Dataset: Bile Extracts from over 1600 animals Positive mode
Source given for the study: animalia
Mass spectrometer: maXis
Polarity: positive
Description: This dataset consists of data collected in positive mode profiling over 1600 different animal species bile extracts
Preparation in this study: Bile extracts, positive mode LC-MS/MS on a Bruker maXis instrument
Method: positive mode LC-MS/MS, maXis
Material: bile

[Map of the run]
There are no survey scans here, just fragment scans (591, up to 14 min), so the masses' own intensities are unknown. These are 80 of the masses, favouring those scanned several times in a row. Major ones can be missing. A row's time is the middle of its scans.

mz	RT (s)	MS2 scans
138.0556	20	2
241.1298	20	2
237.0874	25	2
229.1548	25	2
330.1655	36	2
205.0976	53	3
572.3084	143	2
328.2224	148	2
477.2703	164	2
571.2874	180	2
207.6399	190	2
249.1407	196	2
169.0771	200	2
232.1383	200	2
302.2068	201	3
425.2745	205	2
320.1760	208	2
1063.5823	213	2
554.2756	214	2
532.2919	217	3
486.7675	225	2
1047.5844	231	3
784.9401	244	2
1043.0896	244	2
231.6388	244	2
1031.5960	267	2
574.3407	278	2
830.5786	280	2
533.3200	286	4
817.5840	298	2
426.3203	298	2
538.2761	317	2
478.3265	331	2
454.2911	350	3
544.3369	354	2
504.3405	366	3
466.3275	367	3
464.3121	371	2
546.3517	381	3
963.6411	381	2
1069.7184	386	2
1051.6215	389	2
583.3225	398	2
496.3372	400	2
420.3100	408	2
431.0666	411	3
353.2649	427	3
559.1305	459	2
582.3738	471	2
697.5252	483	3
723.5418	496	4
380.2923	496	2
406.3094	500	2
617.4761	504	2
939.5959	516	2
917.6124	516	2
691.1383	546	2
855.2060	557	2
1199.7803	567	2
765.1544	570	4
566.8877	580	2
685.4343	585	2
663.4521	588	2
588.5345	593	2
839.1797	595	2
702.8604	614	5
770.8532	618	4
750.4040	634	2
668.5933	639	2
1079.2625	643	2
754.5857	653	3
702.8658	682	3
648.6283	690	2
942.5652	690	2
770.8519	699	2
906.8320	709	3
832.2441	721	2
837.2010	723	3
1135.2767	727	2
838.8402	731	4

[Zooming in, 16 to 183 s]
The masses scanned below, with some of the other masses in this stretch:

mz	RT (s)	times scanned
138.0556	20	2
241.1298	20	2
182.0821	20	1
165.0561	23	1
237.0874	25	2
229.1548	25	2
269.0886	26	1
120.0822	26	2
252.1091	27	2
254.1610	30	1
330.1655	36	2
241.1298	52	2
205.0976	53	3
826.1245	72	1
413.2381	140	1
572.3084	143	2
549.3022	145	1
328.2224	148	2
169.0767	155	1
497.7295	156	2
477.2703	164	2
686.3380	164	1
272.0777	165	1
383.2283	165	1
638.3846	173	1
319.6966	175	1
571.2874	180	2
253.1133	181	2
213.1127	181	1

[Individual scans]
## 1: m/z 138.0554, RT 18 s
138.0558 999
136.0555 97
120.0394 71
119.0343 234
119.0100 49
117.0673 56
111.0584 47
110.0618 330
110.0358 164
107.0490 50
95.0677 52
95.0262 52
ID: Ion formula probably C7H8NO2+.

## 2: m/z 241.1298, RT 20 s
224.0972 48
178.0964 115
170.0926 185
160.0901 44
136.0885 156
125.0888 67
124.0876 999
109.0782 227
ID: C10H17N4O3+; most likely C10H16N4O3 as [M+H]+. No structure assigned.
Candidates for C10H16N4O3 [M+H]+, with the chance of each:
- Balenine, Cn1cnc(CC(NC(=O)CCN)C(=O)O)c1 (0.10)
- Anserine, Cn1cncc1CC(NC(=O)CCN)C(=O)O (0.10)
- 2-(3-aminopropanoylamino)-3-(4H-imidazol-4-yl)butanoic acid, CC(C1C=NC=N1)C(NC(=O)CCN)C(=O)O (0.05)
- something else (0.75)
Peak assignments:
- 124.0876 C6H10N3+
- 170.0926 C7H12N3O2+ (loss of C3H5NO)
- 178.0964 C9H12N3O+ (loss of CH5NO2)

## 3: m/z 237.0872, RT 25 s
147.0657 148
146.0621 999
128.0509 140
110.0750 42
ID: Ion formula C11H13N2O4+; adduct and structure open. A better scan would help confirm this. Some main peaks are unassigned, so the spectrum may be mixed.

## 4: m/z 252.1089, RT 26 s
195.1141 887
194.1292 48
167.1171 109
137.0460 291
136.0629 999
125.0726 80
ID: [M+H]+ of C10H13N5O3; a weak lead is Deoxyadenosine, Nc1ncnc2c1ncn2C1CC(O)C(CO)O1 or something close to it.
Candidates for C10H13N5O3 [M+H]+, with the chance of each:
- Deoxyadenosine, Nc1ncnc2c1ncn2C1CC(O)C(CO)O1 (0.41)
- 5'-deoxyadenosine, CC1OC(n2cnc3c(N)ncnc32)C(O)C1O (0.06)
- cordycepin, Nc1ncnc2c1ncn2C1OC(CO)CC1O (0.05)
- something else (0.48)
Peak assignments:
- 125.0726 C6H9N2O+
- 136.0629 C5H6N5+
- 137.0460 C5H5N4O+

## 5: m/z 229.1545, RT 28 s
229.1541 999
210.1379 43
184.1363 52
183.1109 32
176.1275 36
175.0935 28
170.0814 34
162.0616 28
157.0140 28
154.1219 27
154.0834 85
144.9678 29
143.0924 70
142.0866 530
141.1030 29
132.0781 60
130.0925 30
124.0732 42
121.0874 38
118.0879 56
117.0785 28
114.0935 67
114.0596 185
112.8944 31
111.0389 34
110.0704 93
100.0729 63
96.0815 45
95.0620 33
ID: Tentatively Tmap, CC(C(=O)N1CCCC1C(=O)[O-])[N+](C)(C)C (C11H21N2O3, [M]+). A better scan would help confirm this.
Candidates for C11H20N2O3 [M]+, with the chance of each:
- Tmap, CC(C(=O)N1CCCC1C(=O)[O-])[N+](C)(C)C (0.61)
- something else (0.39)
Peak assignments:
- 95.0620 C5H7N2+
- 96.0815 C6H10N+
- 118.0879 C5H12NO2+
- 121.0874 C5H13O3+
- 141.1030 C7H13N2O+ (loss of C4H8O2)
- 142.0866 C7H12NO2+ (loss of C4H9NO)
- 154.1219 C9H16NO+ (loss of C2H5NO2)
- 170.0814 C8H12NO3+ (loss of C3H9N)
- 176.1275 C8H18NO3+ (loss of C3H3N)
- 229.1541 C11H21N2O3+ precursor

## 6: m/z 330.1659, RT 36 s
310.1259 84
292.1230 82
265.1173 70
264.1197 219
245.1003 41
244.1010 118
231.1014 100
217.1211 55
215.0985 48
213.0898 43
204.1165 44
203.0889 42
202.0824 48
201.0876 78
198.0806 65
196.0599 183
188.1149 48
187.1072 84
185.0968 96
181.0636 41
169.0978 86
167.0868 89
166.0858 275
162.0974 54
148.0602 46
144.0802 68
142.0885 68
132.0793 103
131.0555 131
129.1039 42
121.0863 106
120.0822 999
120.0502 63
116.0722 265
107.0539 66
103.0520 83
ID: Small ions: 120.0822 C8H10N+, 116.0722 C5H10NO2+. Possible markers: 120.0822 (phenylalanine immonium). Candidate ion formulas, none certain: C14H24N3O6+ 0.15. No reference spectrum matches.

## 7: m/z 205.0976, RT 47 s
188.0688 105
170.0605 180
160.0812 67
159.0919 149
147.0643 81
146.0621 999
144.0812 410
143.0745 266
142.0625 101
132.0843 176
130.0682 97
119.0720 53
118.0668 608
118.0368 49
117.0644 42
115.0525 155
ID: Ion formula probably C11H13N2O2+. A better scan would help confirm this.
Candidates for C11H12N2O2 [M+H]+, with the chance of each:
- Tryptophan, NC(Cc1c[nH]c2ccccc12)C(=O)O (0.17)
- something else (0.83)
Peak assignments:
- 118.0668 C8H8N+ (loss of C3H5NO2)
- 144.0812 C10H10N+ (loss of CH3NO2)
- 159.0919 C10H11N2+ (loss of CH2O2)
- 170.0605 C11H8NO+ (loss of H2O + NH3)

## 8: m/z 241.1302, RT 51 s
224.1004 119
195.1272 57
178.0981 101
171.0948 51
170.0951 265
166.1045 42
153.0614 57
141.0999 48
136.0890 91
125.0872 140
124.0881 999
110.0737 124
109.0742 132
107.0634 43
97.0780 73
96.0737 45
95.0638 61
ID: C10H17N4O3+; most likely C10H16N4O3 as [M+H]+. No structure assigned. A better scan would help confirm this.
Candidates for C10H16N4O3 [M+H]+, with the chance of each:
- Balenine, Cn1cnc(CC(NC(=O)CCN)C(=O)O)c1 (0.23)
- Anserine, Cn1cncc1CC(NC(=O)CCN)C(=O)O (0.04)
- something else (0.73)
Peak assignments:
- 124.0881 C6H10N3+
- 178.0981 C9H12N3O+ (loss of CH5NO2)

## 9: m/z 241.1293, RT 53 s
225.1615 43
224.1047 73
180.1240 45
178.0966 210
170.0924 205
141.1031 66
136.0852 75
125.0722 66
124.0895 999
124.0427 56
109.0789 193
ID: C10H17N4O3+; most likely C10H16N4O3 as [M+H]+. No structure assigned.
Candidates for C10H16N4O3 [M+H]+, with the chance of each:
- Balenine, Cn1cnc(CC(NC(=O)CCN)C(=O)O)c1 (0.25)
- Anserine, Cn1cncc1CC(NC(=O)CCN)C(=O)O (0.05)
- something else (0.70)
Peak assignments:
- 125.0722 C6H9N2O+
- 141.1031 C7H13N2O+
- 170.0924 C7H12N3O2+ (loss of C3H5NO)
- 178.0966 C9H12N3O+ (loss of CH5NO2)
- 224.1047 C10H14N3O3+ (loss of NH3)

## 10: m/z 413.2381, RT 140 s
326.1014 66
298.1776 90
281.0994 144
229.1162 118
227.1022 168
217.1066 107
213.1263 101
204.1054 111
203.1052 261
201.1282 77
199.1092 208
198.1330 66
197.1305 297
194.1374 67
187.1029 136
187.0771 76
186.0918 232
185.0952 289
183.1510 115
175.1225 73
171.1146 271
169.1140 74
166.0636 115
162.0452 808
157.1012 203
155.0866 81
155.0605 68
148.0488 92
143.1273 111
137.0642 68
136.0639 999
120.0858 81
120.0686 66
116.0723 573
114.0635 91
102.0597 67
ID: Small ions: 155.0866 C12H11+, 116.0723 C5H10NO2+. No confident formula. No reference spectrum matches.

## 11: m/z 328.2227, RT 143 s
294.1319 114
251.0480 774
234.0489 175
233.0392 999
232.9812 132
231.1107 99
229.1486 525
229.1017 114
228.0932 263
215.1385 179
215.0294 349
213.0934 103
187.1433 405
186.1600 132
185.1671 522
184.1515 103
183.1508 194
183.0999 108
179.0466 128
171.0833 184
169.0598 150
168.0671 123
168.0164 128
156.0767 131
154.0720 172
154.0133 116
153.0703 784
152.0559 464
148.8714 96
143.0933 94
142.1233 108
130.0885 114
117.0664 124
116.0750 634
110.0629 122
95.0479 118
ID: Ion formula C16H30N3O4+; adduct and structure open. A better scan would help confirm this.

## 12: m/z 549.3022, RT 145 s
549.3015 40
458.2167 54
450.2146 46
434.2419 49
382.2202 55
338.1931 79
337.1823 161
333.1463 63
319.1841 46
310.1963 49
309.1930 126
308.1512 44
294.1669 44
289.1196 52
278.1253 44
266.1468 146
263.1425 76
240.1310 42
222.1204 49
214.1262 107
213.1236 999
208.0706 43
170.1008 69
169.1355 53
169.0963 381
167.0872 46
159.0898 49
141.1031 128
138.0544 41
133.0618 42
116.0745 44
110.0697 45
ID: Ion formula probably C26H41N6O7+.
Candidates for C26H40N6O7 [M+H]+, with the chance of each:
- CC(N)C(=O)N1CCCC1C(=O)N1CCCC1C(=O)NC(C)C(=O)N1CCCC1C(=O)N1CCCC1C(=O)O (0.21)
- something else (0.79)
Peak assignments:
- 133.0618 C4H9N2O3+
- 138.0544 C7H8NO2+
- 141.1031 C7H13N2O+
- 167.0872 C13H11+
- 169.1355 C9H17N2O+
- 213.1236 C10H17N2O3+
- 222.1204 C6H16N5O4+
- 240.1310 C6H18N5O5+
- 266.1468 C8H20N5O5+
- 294.1669 C11H24N3O6+
- 308.1512 C16H22NO5+
- 333.1463 C17H21N2O5+
- 382.2202 C20H32NO6+
- 434.2419 C21H32N5O5+
- 450.2146 C24H28N5O4+
- 549.3015 C26H41N6O7+ precursor

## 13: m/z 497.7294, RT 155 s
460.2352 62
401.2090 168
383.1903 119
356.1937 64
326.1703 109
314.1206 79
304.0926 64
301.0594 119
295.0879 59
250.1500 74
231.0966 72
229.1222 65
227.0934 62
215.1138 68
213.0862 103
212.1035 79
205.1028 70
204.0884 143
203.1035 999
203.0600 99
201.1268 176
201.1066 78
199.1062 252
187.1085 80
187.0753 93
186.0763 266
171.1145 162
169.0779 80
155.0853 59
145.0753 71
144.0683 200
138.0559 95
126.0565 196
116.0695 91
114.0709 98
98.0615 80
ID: Small ions: 126.0565 C6H8NO2+, 116.0695 C5H10NO2+, 98.0615 C5H8NO+. No confident formula. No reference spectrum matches.

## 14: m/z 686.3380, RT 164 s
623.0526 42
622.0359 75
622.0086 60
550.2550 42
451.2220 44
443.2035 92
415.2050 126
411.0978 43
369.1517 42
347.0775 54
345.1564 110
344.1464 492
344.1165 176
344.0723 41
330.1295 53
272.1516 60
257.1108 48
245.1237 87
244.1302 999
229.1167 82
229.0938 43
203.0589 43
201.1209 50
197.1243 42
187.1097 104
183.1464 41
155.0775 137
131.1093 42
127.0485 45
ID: No confident formula. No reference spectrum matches.

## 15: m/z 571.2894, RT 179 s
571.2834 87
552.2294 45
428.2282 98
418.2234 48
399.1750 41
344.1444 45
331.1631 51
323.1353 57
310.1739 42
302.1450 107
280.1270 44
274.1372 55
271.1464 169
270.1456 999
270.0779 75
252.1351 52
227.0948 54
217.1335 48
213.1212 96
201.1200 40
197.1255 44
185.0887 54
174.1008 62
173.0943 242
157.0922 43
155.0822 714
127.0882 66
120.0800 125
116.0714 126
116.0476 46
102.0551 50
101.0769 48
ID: Small ions: 127.0882 C6H11N2O+, 116.0714 C5H10NO2+. No confident formula. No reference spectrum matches.

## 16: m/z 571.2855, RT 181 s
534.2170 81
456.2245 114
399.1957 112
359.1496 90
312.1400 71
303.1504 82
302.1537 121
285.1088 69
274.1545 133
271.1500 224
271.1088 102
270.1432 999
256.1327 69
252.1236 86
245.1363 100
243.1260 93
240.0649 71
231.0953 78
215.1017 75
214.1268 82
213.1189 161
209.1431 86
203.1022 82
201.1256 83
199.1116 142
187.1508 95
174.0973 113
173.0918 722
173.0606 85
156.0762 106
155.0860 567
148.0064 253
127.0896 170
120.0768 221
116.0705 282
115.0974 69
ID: Small ions: 155.0860 C12H11+, 116.0705 C5H10NO2+. No confident formula. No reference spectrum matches.

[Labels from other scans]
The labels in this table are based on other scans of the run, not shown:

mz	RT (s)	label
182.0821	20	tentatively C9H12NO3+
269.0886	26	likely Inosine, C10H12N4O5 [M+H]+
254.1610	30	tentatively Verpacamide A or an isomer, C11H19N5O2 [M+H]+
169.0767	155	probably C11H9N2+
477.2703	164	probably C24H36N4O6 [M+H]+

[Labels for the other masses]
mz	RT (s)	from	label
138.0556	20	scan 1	tentatively C7H8NO2+
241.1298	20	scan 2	probably C10H16N4O3 [M+H]+
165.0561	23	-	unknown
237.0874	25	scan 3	probably C11H13N2O4+ (the spectrum may be mixed)
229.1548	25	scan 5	tentatively Tmap, C11H21N2O3 [M]+
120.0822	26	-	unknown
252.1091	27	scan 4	tentatively Deoxyadenosine or an isomer, C10H13N5O3 [M+H]+
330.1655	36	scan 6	unknown
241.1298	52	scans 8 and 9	probably C10H16N4O3 [M+H]+
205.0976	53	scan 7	tentatively C11H13N2O2+
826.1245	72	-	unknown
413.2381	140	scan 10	unknown
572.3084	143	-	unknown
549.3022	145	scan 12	tentatively C26H41N6O7+
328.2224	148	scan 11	probably C16H30N3O4+
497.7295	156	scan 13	unknown
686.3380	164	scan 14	unknown
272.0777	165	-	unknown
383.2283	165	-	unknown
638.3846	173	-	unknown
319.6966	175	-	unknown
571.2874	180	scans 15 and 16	unknown
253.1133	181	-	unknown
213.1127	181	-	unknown